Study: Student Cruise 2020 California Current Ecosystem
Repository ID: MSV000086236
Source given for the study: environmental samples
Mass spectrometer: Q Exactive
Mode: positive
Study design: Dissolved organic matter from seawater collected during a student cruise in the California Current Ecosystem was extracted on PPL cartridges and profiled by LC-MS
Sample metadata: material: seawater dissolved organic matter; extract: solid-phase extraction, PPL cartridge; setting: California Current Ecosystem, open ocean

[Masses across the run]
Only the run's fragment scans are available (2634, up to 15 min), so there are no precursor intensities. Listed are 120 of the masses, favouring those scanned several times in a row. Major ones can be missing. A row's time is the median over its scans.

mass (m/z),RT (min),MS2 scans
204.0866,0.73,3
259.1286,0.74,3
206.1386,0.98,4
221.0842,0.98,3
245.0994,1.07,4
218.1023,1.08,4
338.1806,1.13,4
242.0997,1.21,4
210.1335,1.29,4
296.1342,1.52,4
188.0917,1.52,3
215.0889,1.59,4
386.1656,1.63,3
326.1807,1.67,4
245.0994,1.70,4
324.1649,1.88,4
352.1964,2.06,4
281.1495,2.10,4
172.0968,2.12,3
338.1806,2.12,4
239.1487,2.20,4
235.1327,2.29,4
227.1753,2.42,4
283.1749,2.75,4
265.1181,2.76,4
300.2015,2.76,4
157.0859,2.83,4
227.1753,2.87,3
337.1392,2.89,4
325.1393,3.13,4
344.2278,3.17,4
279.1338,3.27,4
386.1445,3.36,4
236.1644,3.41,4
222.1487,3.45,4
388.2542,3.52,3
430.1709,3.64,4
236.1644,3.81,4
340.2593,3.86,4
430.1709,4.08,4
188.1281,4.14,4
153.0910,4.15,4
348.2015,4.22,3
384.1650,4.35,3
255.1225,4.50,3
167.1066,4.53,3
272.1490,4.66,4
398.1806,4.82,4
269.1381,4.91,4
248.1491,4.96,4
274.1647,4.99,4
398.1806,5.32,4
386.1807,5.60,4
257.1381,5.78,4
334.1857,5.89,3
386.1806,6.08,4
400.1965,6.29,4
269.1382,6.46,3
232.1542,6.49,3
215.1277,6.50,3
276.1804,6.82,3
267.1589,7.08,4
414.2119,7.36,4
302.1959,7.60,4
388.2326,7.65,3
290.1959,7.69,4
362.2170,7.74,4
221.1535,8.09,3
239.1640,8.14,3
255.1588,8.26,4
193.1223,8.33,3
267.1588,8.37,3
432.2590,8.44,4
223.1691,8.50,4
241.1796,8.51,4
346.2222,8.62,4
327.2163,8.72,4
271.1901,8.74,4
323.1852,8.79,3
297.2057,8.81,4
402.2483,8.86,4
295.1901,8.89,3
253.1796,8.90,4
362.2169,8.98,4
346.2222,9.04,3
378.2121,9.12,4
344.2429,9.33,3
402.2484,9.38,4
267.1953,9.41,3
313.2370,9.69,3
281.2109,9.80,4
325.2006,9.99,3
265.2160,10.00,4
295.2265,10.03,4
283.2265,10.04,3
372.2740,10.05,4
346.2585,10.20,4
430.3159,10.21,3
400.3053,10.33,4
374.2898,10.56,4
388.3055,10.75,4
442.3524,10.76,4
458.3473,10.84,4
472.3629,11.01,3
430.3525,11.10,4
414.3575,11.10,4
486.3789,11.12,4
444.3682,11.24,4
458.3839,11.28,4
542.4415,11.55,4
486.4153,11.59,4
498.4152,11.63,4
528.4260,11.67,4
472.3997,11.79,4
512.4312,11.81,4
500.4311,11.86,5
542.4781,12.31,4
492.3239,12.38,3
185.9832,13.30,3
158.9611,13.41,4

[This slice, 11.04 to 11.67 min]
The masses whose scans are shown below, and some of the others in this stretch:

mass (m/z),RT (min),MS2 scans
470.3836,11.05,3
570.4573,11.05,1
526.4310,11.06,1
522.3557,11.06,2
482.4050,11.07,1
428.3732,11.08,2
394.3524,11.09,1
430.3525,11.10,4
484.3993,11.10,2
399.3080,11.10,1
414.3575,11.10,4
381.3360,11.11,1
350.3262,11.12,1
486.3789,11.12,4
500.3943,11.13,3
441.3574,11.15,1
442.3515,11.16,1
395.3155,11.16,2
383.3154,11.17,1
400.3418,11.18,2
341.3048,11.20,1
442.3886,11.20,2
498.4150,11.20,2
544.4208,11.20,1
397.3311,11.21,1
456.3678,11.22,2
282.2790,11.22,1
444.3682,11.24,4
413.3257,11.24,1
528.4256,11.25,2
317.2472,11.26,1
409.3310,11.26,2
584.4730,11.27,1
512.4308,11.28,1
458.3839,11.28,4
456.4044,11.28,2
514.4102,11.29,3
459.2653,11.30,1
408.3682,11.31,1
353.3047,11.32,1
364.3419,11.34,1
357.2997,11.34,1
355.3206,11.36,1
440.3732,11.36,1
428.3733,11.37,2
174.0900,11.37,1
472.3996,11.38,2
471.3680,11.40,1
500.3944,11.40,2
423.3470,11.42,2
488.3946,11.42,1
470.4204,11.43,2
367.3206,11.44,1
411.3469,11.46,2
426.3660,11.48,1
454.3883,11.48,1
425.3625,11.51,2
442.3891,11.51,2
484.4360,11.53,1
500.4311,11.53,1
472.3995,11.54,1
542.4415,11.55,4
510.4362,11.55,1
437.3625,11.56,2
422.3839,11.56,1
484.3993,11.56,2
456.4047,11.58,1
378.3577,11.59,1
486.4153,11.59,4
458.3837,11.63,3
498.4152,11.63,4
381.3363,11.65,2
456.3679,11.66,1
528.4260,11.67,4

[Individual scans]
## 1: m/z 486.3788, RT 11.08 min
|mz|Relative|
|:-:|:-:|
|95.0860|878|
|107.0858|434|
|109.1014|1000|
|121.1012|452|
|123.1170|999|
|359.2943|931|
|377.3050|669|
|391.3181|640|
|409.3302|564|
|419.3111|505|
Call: Ion C27H52NO6+, likely [M+NH4]+ of C27H48O6; structure open. Confidence 0.78.
Annotated peaks:
  377.3050: C24H41O3+
  359.2943: C24H39O2+
  123.1170: C9H15+
  109.1014: C8H13+
  107.0858: C8H11+
  95.0860: C7H11+

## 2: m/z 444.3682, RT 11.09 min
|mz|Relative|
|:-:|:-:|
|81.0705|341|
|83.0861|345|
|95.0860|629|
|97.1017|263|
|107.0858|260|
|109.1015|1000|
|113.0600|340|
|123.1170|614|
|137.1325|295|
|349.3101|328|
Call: Ion C25H50NO5+, likely [M+NH4]+ of C25H46O5; structure open. Confidence 0.94.
Annotated peaks:
  349.3101: C23H41O2+
  137.1325: C10H17+
  123.1170: C9H15+
  113.0600: C6H9O2+
  109.1015: C8H13+
  107.0858: C8H11+
  97.1017: C7H13+
  95.0860: C7H11+
  83.0861: C6H11+
  81.0705: C6H9+

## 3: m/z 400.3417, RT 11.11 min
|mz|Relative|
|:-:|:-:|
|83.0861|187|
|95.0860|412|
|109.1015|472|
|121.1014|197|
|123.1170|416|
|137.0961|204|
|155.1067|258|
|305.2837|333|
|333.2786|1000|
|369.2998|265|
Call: Ion C23H46NO4+, likely [M+NH4]+ of C23H42O4; structure open. Confidence 0.96.
Annotated peaks:
  369.2998: C22H41O4+
  333.2786: C22H37O2+
  305.2837: C21H37O+
  155.1067: C9H15O2+
  123.1170: C9H15+
  109.1015: C8H13+
  95.0860: C7H11+
  83.0861: C6H11+

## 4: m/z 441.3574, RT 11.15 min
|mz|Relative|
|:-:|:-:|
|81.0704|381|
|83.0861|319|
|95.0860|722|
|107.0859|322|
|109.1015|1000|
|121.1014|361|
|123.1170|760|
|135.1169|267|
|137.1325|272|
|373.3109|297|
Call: Ion C26H49O5+, likely [M+H]+ of C26H48O5; structure open. Confidence 0.78.
Annotated peaks:
  373.3109: C25H41O2+
  137.1325: C10H17+
  135.1169: C10H15+
  123.1170: C9H15+
  109.1015: C8H13+
  107.0859: C8H11+
  95.0860: C7H11+
  83.0861: C6H11+
  81.0704: C6H9+

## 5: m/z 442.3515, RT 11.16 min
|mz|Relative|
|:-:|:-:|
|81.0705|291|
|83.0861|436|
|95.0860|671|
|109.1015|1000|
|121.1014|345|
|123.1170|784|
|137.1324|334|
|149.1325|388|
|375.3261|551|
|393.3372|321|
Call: Ion C25H48NO5+, likely [M+NH4]+ of C25H44O5; structure open. Confidence 0.94. Class: Prenol lipids.
Annotated peaks:
  149.1325: C11H17+
  137.1324: C10H17+
  123.1170: C9H15+
  109.1015: C8H13+
  95.0860: C7H11+
  83.0861: C6H11+
  81.0705: C6H9+

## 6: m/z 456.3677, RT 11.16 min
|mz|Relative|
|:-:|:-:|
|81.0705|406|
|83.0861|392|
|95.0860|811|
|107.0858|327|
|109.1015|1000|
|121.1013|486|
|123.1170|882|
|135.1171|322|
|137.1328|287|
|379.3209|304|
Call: Ion formula C26H50NO5+; adduct and structure open. Confidence 1.00.
Annotated peaks:
  379.3209: C24H43O3+
  137.1328: C10H17+
  135.1171: C10H15+
  123.1170: C9H15+
  109.1015: C8H13+
  107.0858: C8H11+
  95.0860: C7H11+
  83.0861: C6H11+
  81.0705: C6H9+

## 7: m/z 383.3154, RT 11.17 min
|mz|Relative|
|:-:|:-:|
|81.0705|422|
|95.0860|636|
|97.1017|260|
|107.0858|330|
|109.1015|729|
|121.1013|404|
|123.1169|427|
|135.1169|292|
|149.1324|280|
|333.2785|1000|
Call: Appears at about the same time as scan 3, and together they fit one molecule, C23H42O4, as [M+NH4]+ there and [M+H]+ here. The ion is then C23H43O4+.
Annotated peaks:
  333.2785: C22H37O2+
  149.1324: C11H17+
  135.1169: C10H15+
  123.1169: C9H15+
  109.1015: C8H13+
  107.0858: C8H11+
  97.1017: C7H13+
  95.0860: C7H11+
  81.0705: C6H9+

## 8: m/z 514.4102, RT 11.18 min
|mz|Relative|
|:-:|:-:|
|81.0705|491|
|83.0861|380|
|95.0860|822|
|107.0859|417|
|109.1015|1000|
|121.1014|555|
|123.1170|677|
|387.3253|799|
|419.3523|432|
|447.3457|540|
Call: Ion C29H56NO6+, likely [M+NH4]+ of C29H52O6; structure open. Confidence 0.94.
Annotated peaks:
  419.3523: C27H47O3+
  387.3253: C26H43O2+
  123.1170: C9H15+
  109.1015: C8H13+
  107.0859: C8H11+
  95.0860: C7H11+
  83.0861: C6H11+
  81.0705: C6H9+

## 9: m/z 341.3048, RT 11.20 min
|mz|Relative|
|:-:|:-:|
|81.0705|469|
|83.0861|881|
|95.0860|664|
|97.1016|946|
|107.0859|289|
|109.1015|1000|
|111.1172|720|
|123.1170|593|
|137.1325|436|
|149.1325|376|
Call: Ion formula C21H41O3+; adduct and structure open. Confidence 1.00.
Annotated peaks:
  149.1325: C11H17+
  137.1325: C10H17+
  123.1170: C9H15+
  111.1172: C8H15+
  109.1015: C8H13+
  107.0859: C8H11+
  97.1016: C7H13+
  95.0860: C7H11+
  83.0861: C6H11+
  81.0705: C6H9+

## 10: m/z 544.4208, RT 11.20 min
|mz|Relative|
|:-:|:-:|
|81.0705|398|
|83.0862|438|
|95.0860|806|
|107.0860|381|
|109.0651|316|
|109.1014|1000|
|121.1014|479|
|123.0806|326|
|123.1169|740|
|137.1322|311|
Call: Ranked ion formulas (unconfirmed): C30H58NO7+ 0.78. Under C30H58NO7+: assigned ions: 137.1322 C10H17+, 123.1169 C9H15+, 109.1014 C8H13+, 109.0651 C7H9O+, 107.0860 C8H11+, 95.0860 C7H11+, 83.0862 C6H11+, 81.0705 C6H9+. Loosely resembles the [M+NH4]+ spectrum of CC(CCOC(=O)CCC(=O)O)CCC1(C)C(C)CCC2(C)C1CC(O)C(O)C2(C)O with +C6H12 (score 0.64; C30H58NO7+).

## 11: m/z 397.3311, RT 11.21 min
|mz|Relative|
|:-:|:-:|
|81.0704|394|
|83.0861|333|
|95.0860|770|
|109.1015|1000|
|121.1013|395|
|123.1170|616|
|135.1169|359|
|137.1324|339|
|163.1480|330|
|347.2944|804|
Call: Ion C24H45O4+, likely [M+H]+ of C24H44O4; structure open. Confidence 0.84. Class: Fatty Acyls.
Annotated peaks:
  347.2944: C23H39O2+
  163.1480: C12H19+
  137.1324: C10H17+
  135.1169: C10H15+
  123.1170: C9H15+
  109.1015: C8H13+
  95.0860: C7H11+
  83.0861: C6H11+
  81.0704: C6H9+

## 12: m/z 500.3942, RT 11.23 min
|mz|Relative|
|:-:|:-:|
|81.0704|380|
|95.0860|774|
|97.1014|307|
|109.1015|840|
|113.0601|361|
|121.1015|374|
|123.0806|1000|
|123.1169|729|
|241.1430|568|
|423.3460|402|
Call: Ion C28H54NO6+, likely [M+NH4]+ of C28H50O6; structure open. Confidence 0.97.
Annotated peaks:
  423.3460: C26H47O4+
  241.1430: C13H21O4+
  123.1169: C9H15+
  113.0601: C6H9O2+
  109.1015: C8H13+
  97.1014: C7H13+
  95.0860: C7H11+
  81.0704: C6H9+

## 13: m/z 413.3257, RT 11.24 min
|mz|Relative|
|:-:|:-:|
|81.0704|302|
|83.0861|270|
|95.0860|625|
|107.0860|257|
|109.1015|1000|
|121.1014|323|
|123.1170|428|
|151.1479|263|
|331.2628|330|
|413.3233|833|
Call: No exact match. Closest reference: MG 18:2 ([M+H]+ 355.2843), shifted by +58.0419 (+C3H6O). Likely C24H44O5, observed as [M+H]+. The link is tentative.
Annotated peaks:
  413.3233: C24H45O5+ precursor
  151.1479: C11H19+
  123.1170: C9H15+
  109.1015: C8H13+
  107.0860: C8H11+
  95.0860: C7H11+
  83.0861: C6H11+
  81.0704: C6H9+

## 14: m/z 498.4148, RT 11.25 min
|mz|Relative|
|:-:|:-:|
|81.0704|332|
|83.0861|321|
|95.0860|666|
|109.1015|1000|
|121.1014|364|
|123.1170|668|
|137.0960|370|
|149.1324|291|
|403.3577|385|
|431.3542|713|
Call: Ion C29H56NO5+, likely [M+NH4]+ of C29H52O5; structure open. Confidence 0.98.
Annotated peaks:
  403.3577: C27H47O2+
  149.1324: C11H17+
  123.1170: C9H15+
  109.1015: C8H13+
  95.0860: C7H11+
  83.0861: C6H11+
  81.0704: C6H9+

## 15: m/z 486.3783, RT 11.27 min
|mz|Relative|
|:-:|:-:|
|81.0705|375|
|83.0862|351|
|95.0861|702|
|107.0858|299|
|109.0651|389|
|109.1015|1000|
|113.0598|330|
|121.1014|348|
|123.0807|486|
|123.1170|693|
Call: Ion C27H52NO6+, likely [M+NH4]+ of C27H48O6; structure open. Confidence 0.83.
Annotated peaks:
  123.1170: C9H15+
  113.0598: C6H9O2+
  109.1015: C8H13+
  109.0651: C7H9O+
  107.0858: C8H11+
  95.0861: C7H11+
  83.0862: C6H11+
  81.0705: C6H9+

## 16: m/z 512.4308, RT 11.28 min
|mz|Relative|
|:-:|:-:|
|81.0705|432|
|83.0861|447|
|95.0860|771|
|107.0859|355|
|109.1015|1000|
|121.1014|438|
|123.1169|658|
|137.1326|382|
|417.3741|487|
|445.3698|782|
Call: Ion C30H58NO5+, likely [M+NH4]+ of C30H54O5; structure open. Confidence 0.95.
Annotated peaks:
  417.3741: C28H49O2+
  137.1326: C10H17+
  123.1169: C9H15+
  109.1015: C8H13+
  107.0859: C8H11+
  95.0860: C7H11+
  83.0861: C6H11+
  81.0705: C6H9+

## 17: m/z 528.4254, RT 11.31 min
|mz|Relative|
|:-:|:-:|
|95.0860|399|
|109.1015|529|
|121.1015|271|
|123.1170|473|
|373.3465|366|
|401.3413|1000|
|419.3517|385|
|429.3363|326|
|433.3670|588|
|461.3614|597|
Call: Ion C30H58NO6+, likely [M+NH4]+ of C30H54O6; structure open. Confidence 0.99.
Annotated peaks:
  433.3670: C28H49O3+
  429.3363: C28H45O3+
  419.3517: C27H47O3+
  401.3413: C27H45O2+
  123.1170: C9H15+
  109.1015: C8H13+
  95.0860: C7H11+

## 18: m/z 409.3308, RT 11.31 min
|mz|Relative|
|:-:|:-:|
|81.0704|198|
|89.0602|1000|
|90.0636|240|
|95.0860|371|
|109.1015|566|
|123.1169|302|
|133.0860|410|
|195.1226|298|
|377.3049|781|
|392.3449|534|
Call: This mass peaks at the same time as that of scan 2, and together they fit one molecule, C25H46O5, as [M+NH4]+ there and [M+H-H2O]+ here. The ion is then C25H45O4+.
Annotated peaks:
  377.3049: C24H41O3+
  123.1169: C9H15+
  109.1015: C8H13+
  95.0860: C7H11+
  81.0704: C6H9+

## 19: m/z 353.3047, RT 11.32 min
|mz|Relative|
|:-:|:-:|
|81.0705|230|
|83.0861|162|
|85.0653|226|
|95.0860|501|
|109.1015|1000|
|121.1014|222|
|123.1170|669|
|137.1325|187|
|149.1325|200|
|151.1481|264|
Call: Ion formula C22H41O3+; adduct and structure open. Confidence 0.99.
Annotated peaks:
  151.1481: C11H19+
  149.1325: C11H17+
  137.1325: C10H17+
  123.1170: C9H15+
  109.1015: C8H13+
  95.0860: C7H11+
  85.0653: C5H9O+
  83.0861: C6H11+
  81.0705: C6H9+

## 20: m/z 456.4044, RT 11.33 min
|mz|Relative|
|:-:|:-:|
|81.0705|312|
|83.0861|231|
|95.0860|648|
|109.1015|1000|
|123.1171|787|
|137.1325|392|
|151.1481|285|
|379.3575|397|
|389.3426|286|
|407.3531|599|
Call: Ion C27H54NO4+, likely [M+NH4]+ of C27H50O4; structure open. Confidence 0.94.
Annotated peaks:
  407.3531: C26H47O3+
  389.3426: C26H45O2+
  379.3575: C25H47O2+
  151.1481: C11H19+
  137.1325: C10H17+
  123.1171: C9H15+
  109.1015: C8H13+
  95.0860: C7H11+
  83.0861: C6H11+
  81.0705: C6H9+

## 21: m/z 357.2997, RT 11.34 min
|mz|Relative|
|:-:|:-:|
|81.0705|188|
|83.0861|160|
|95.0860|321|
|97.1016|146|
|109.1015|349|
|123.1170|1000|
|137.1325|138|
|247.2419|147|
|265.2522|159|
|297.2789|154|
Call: Ion C21H41O4+, likely [M+H]+ of C21H40O4; structure open. Confidence 0.98.
Annotated peaks:
  297.2789: C19H37O2+
  265.2522: C18H33O+
  247.2419: C18H31+
  137.1325: C10H17+
  123.1170: C9H15+
  109.1015: C8H13+
  97.1016: C7H13+
  95.0860: C7H11+
  83.0861: C6H11+
  81.0705: C6H9+

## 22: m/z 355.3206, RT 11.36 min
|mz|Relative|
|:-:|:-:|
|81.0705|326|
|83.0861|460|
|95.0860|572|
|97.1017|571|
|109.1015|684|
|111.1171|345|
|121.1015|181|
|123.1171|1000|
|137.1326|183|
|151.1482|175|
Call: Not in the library, but it fragments like Lactobacillic acid (CCCCCCC1CC1CCCCCCCCCC(=O)O) offset by +58.0419 = +C3H6O. Formula C22H42O3, [M+H]+. The formula is firmer than the structure.
Annotated peaks:
  151.1482: C11H19+
  137.1326: C10H17+
  123.1171: C9H15+
  111.1171: C8H15+
  109.1015: C8H13+
  97.1017: C7H13+
  95.0860: C7H11+
  83.0861: C6H11+
  81.0705: C6H9+

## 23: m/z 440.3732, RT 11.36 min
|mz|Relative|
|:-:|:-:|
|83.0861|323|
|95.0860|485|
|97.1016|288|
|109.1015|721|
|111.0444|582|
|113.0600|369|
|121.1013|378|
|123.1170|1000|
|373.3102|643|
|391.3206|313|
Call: Ion formula C26H50NO4+; adduct and structure open. Confidence 0.98.
Annotated peaks:
  391.3206: C25H43O3+
  373.3102: C25H41O2+
  123.1170: C9H15+
  113.0600: C6H9O2+
  111.0444: C6H7O2+
  109.1015: C8H13+
  97.1016: C7H13+
  95.0860: C7H11+
  83.0861: C6H11+

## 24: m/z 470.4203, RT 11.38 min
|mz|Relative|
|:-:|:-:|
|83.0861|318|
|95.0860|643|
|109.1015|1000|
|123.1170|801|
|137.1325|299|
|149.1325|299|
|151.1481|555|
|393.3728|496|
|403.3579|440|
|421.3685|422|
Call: Ion C28H56NO4+, likely [M+NH4]+ of C28H52O4; structure open. Confidence 0.98.
Annotated peaks:
  421.3685: C27H49O3+
  403.3579: C27H47O2+
  393.3728: C26H49O2+
  151.1481: C11H19+
  149.1325: C11H17+
  137.1325: C10H17+
  123.1170: C9H15+
  109.1015: C8H13+
  95.0860: C7H11+
  83.0861: C6H11+

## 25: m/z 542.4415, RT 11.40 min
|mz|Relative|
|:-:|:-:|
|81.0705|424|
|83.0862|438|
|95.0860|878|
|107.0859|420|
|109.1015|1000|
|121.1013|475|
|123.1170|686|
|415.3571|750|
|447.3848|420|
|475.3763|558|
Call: Ion C31H60NO6+, likely [M+NH4]+ of C31H56O6; structure open. Confidence 0.90.
Annotated peaks:
  447.3848: C29H51O3+
  415.3571: C28H47O2+
  123.1170: C9H15+
  109.1015: C8H13+
  107.0859: C8H11+
  95.0860: C7H11+
  83.0862: C6H11+
  81.0705: C6H9+

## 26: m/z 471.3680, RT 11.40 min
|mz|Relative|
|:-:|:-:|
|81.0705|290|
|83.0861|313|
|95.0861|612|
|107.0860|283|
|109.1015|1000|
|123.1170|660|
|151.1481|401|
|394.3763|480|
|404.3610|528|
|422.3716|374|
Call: Ranked ion formulas (unconfirmed): C27H51O6+ 0.57. Top candidate: [M+H]+ of C27H50O6. Under C27H51O6+: assigned product ions: 151.1481 C11H19+, 123.1170 C9H15+, 109.1015 C8H13+, 107.0860 C8H11+, 95.0861 C7H11+, 83.0861 C6H11+, 81.0705 C6H9+.

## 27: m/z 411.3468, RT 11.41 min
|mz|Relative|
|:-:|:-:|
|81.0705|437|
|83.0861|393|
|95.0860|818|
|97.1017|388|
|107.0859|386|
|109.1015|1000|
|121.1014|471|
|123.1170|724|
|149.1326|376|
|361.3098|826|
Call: Ion C25H47O4+, likely [M+H]+ of C25H46O4; structure open. Confidence 0.86.
Annotated peaks:
  361.3098: C24H41O2+
  149.1326: C11H17+
  123.1170: C9H15+
  109.1015: C8H13+
  107.0859: C8H11+
  97.1017: C7H13+
  95.0860: C7H11+
  83.0861: C6H11+
  81.0705: C6H9+

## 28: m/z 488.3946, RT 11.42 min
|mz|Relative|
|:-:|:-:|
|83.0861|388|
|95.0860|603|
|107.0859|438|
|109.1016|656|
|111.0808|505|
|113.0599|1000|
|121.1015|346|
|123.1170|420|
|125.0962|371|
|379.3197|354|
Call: Ion formula C27H54NO6+; adduct and structure open. This ion alone may not settle the call. Confidence 0.97.
Annotated peaks:
  125.0962: C8H13O+
  123.1170: C9H15+
  113.0599: C6H9O2+
  111.0808: C7H11O+
  109.1016: C8H13+
  107.0859: C8H11+
  95.0860: C7H11+
  83.0861: C6H11+

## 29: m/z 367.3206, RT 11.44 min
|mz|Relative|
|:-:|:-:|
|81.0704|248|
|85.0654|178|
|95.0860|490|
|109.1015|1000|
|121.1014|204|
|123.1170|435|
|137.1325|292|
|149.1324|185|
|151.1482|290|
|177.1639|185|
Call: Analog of FA 20:2; mass difference +58.0419, +C3H6O. Likely C23H42O3, observed as [M+H]+. The link is tentative.
Annotated peaks:
  177.1639: C13H21+
  151.1482: C11H19+
  149.1324: C11H17+
  137.1325: C10H17+
  123.1170: C9H15+
  109.1015: C8H13+
  95.0860: C7H11+
  85.0654: C5H9O+
  81.0704: C6H9+

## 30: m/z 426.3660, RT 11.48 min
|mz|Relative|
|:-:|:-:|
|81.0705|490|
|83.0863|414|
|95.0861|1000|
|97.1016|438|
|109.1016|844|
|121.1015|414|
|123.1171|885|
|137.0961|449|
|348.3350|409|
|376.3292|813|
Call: Ion C26H49O4+, likely [M+H]+ of C26H48O4; structure open. Confidence 0.78. Class: Fatty Acyls. What was isolated is the M+1 isotope of that ion.

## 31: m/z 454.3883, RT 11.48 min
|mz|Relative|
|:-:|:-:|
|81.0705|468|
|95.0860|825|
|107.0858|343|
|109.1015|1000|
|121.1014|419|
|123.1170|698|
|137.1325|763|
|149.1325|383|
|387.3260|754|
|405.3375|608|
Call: Ion C27H52NO4+, likely [M+NH4]+ of C27H48O4; structure open. Confidence 0.95.
Annotated peaks:
  405.3375: C26H45O3+
  387.3260: C26H43O2+
  149.1325: C11H17+
  137.1325: C10H17+
  123.1170: C9H15+
  109.1015: C8H13+
  107.0858: C8H11+
  95.0860: C7H11+
  81.0705: C6H9+

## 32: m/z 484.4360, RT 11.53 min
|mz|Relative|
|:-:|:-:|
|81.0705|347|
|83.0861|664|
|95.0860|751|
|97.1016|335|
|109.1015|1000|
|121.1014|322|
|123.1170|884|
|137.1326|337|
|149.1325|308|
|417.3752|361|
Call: Ion formula C29H58NO4+; adduct and structure open. Confidence 0.96.
Annotated peaks:
  149.1325: C11H17+
  137.1326: C10H17+
  123.1170: C9H15+
  109.1015: C8H13+
  97.1016: C7H13+
  95.0860: C7H11+
  83.0861: C6H11+
  81.0705: C6H9+

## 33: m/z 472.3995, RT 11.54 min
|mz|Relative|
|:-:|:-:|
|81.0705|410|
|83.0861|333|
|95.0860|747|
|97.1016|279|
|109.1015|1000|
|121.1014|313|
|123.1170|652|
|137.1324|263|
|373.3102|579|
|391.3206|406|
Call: Ion C27H54NO5+, likely [M+NH4]+ of C27H50O5; structure open. Confidence 0.98.
Annotated peaks:
  391.3206: C25H43O3+
  373.3102: C25H41O2+
  137.1324: C10H17+
  123.1170: C9H15+
  109.1015: C8H13+
  97.1016: C7H13+
  95.0860: C7H11+
  83.0861: C6H11+
  81.0705: C6H9+

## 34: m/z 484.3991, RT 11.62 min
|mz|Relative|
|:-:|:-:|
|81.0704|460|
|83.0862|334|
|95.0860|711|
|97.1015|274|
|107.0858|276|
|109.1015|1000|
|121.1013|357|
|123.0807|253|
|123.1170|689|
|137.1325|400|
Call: Best ion formula, uncertain: C28H54NO5+. Confidence 0.69.
Annotated peaks:
  137.1325: C10H17+
  123.1170: C9H15+
  109.1015: C8H13+
  107.0858: C8H11+
  97.1015: C7H13+
  95.0860: C7H11+
  83.0862: C6H11+
  81.0704: C6H9+

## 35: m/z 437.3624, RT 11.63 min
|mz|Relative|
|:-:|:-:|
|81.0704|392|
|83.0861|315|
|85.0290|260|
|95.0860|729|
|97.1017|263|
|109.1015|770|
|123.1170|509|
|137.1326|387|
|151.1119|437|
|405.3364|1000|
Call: Appears at about the same time as scan 31, and the two masses fit one molecule, C27H48O4, as [M+NH4]+ there and [M+H]+ here. That would make the ion C27H49O4+.
Annotated peaks:
  405.3364: C26H45O3+
  151.1119: C10H15O+
  137.1326: C10H17+
  123.1170: C9H15+
  109.1015: C8H13+
  97.1017: C7H13+
  95.0860: C7H11+
  85.0290: C4H5O2+
  83.0861: C6H11+
  81.0704: C6H9+

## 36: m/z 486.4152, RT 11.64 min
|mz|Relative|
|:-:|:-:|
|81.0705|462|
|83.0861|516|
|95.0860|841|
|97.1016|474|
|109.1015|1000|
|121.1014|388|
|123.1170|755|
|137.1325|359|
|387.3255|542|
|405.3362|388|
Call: Ion C28H56NO5+, likely [M+NH4]+ of C28H52O5; structure open. Confidence 0.96.
Annotated peaks:
  405.3362: C26H45O3+
  387.3255: C26H43O2+
  137.1325: C10H17+
  123.1170: C9H15+
  109.1015: C8H13+
  97.1016: C7H13+
  95.0860: C7H11+
  83.0861: C6H11+
  81.0705: C6H9+

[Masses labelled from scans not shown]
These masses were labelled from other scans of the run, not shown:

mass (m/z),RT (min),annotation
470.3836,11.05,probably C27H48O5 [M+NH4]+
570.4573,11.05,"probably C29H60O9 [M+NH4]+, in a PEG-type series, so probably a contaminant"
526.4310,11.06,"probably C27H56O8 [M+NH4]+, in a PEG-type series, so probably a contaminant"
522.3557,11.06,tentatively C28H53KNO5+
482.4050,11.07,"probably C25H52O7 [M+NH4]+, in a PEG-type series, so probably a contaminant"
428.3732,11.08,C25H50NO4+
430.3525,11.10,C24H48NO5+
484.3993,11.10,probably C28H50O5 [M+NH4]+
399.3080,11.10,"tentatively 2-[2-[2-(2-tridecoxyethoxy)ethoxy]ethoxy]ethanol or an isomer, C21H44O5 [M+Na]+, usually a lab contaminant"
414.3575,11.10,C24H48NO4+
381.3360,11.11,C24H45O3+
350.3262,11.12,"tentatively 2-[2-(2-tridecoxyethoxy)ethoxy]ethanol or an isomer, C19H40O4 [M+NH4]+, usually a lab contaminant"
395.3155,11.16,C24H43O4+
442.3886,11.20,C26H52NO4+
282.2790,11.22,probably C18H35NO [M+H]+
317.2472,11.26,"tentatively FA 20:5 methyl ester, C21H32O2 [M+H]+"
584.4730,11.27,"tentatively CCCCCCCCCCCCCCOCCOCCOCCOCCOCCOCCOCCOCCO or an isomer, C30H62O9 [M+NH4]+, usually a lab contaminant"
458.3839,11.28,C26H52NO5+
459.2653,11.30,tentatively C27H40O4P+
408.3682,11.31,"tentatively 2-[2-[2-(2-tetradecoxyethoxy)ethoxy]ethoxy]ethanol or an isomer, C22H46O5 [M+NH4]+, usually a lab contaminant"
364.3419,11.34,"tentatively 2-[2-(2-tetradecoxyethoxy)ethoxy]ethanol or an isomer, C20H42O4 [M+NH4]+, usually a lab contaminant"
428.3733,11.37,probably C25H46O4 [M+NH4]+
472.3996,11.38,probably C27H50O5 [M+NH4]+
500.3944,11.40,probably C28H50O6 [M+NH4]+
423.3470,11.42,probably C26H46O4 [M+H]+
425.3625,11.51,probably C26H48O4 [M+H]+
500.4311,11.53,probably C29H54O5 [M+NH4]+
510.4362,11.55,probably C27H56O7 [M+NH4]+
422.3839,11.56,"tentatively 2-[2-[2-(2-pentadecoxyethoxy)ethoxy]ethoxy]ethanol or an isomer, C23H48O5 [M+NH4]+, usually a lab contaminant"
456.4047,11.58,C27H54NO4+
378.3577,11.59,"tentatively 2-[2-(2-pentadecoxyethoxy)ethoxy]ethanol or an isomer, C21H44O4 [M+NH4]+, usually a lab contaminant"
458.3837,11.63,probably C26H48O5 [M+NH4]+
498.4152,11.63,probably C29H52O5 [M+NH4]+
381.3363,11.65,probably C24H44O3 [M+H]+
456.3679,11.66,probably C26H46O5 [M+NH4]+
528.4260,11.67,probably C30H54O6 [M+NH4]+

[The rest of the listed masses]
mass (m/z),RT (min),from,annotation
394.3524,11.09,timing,"probably [M+NH4]+ of the molecule that gives 399.3080 (C21H44O5), usually a lab contaminant"
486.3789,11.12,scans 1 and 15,probably C27H48O6 [M+NH4]+
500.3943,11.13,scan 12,probably C28H50O6 [M+NH4]+
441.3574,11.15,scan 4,probably C26H48O5 [M+H]+
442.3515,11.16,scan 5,probably C25H44O5 [M+NH4]+
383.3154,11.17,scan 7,probably C23H42O4 [M+H]+
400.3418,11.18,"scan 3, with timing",probably [M+NH4]+ of the molecule that gives 383.3154 (C23H42O4)
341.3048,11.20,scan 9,C21H41O3+
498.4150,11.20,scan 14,probably C29H52O5 [M+NH4]+
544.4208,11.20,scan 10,not assigned
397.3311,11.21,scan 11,probably C24H44O4 [M+H]+
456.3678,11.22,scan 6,C26H50NO5+
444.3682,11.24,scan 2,probably C25H46O5 [M+NH4]+
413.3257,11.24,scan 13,probably C24H44O5 [M+H]+
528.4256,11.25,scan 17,probably C30H54O6 [M+NH4]+
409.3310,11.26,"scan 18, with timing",probably [M+H-H2O]+ of the molecule that gives 444.3682 (C25H46O5)
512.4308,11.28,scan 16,probably C30H54O5 [M+NH4]+
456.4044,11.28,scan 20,probably C27H50O4 [M+NH4]+
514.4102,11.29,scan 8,probably C29H52O6 [M+NH4]+
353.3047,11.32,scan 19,C22H41O3+
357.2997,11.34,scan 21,probably C21H40O4 [M+H]+
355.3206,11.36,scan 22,probably C22H42O3 [M+H]+
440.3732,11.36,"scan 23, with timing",probably [M+NH4]+ of the molecule that gives 423.3470 (C26H46O4)
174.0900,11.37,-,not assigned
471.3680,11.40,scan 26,not assigned
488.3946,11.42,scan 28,probably C27H54NO6+
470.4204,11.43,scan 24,probably C28H52O4 [M+NH4]+
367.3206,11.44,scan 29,probably C23H42O3 [M+H]+
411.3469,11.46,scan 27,probably C25H46O4 [M+H]+
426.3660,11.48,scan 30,perhaps an isotope peak of C26H49O4+
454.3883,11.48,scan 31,probably C27H48O4 [M+NH4]+
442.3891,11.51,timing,probably [M+NH4]+ of the molecule that gives 425.3625 (C26H48O4)
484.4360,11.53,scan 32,C29H58NO4+
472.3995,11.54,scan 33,probably C27H50O5 [M+NH4]+
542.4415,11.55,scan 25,probably C31H56O6 [M+NH4]+
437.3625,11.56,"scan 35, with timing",probably [M+H-H2O]+ of the molecule that gives 472.3995 (C27H50O5)
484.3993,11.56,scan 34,tentatively C28H54NO5+
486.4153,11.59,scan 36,probably C28H52O5 [M+NH4]+

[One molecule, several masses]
- At 11.10 min, 2 masses probably come from one molecule, tentatively 2-[2-[2-(2-tridecoxyethoxy)ethoxy]ethoxy]ethanol or an isomer (C21H44O5), usually a lab contaminant: 399.3080 [M+Na]+ and 394.3524 [M+NH4]+.
- At 11.17 min, 2 masses probably come from one molecule, C23H42O4: 383.3154 [M+H]+ and 400.3418 [M+NH4]+.
- At 11.24 min, 2 masses probably come from one molecule, C25H46O5: 444.3682 [M+NH4]+ and 409.3310 [M+H-H2O]+.
- At 11.42 min, 2 masses probably come from one molecule, C26H46O4: 423.3470 [M+H]+ and 440.3732 [M+NH4]+.
- At 11.51 min, 2 masses probably come from one molecule, C26H48O4: 425.3625 [M+H]+ and 442.3891 [M+NH4]+.
- At 11.54 min, 2 masses probably come from one molecule, C27H50O5: 472.3995 [M+NH4]+ and 437.3625 [M+H-H2O]+.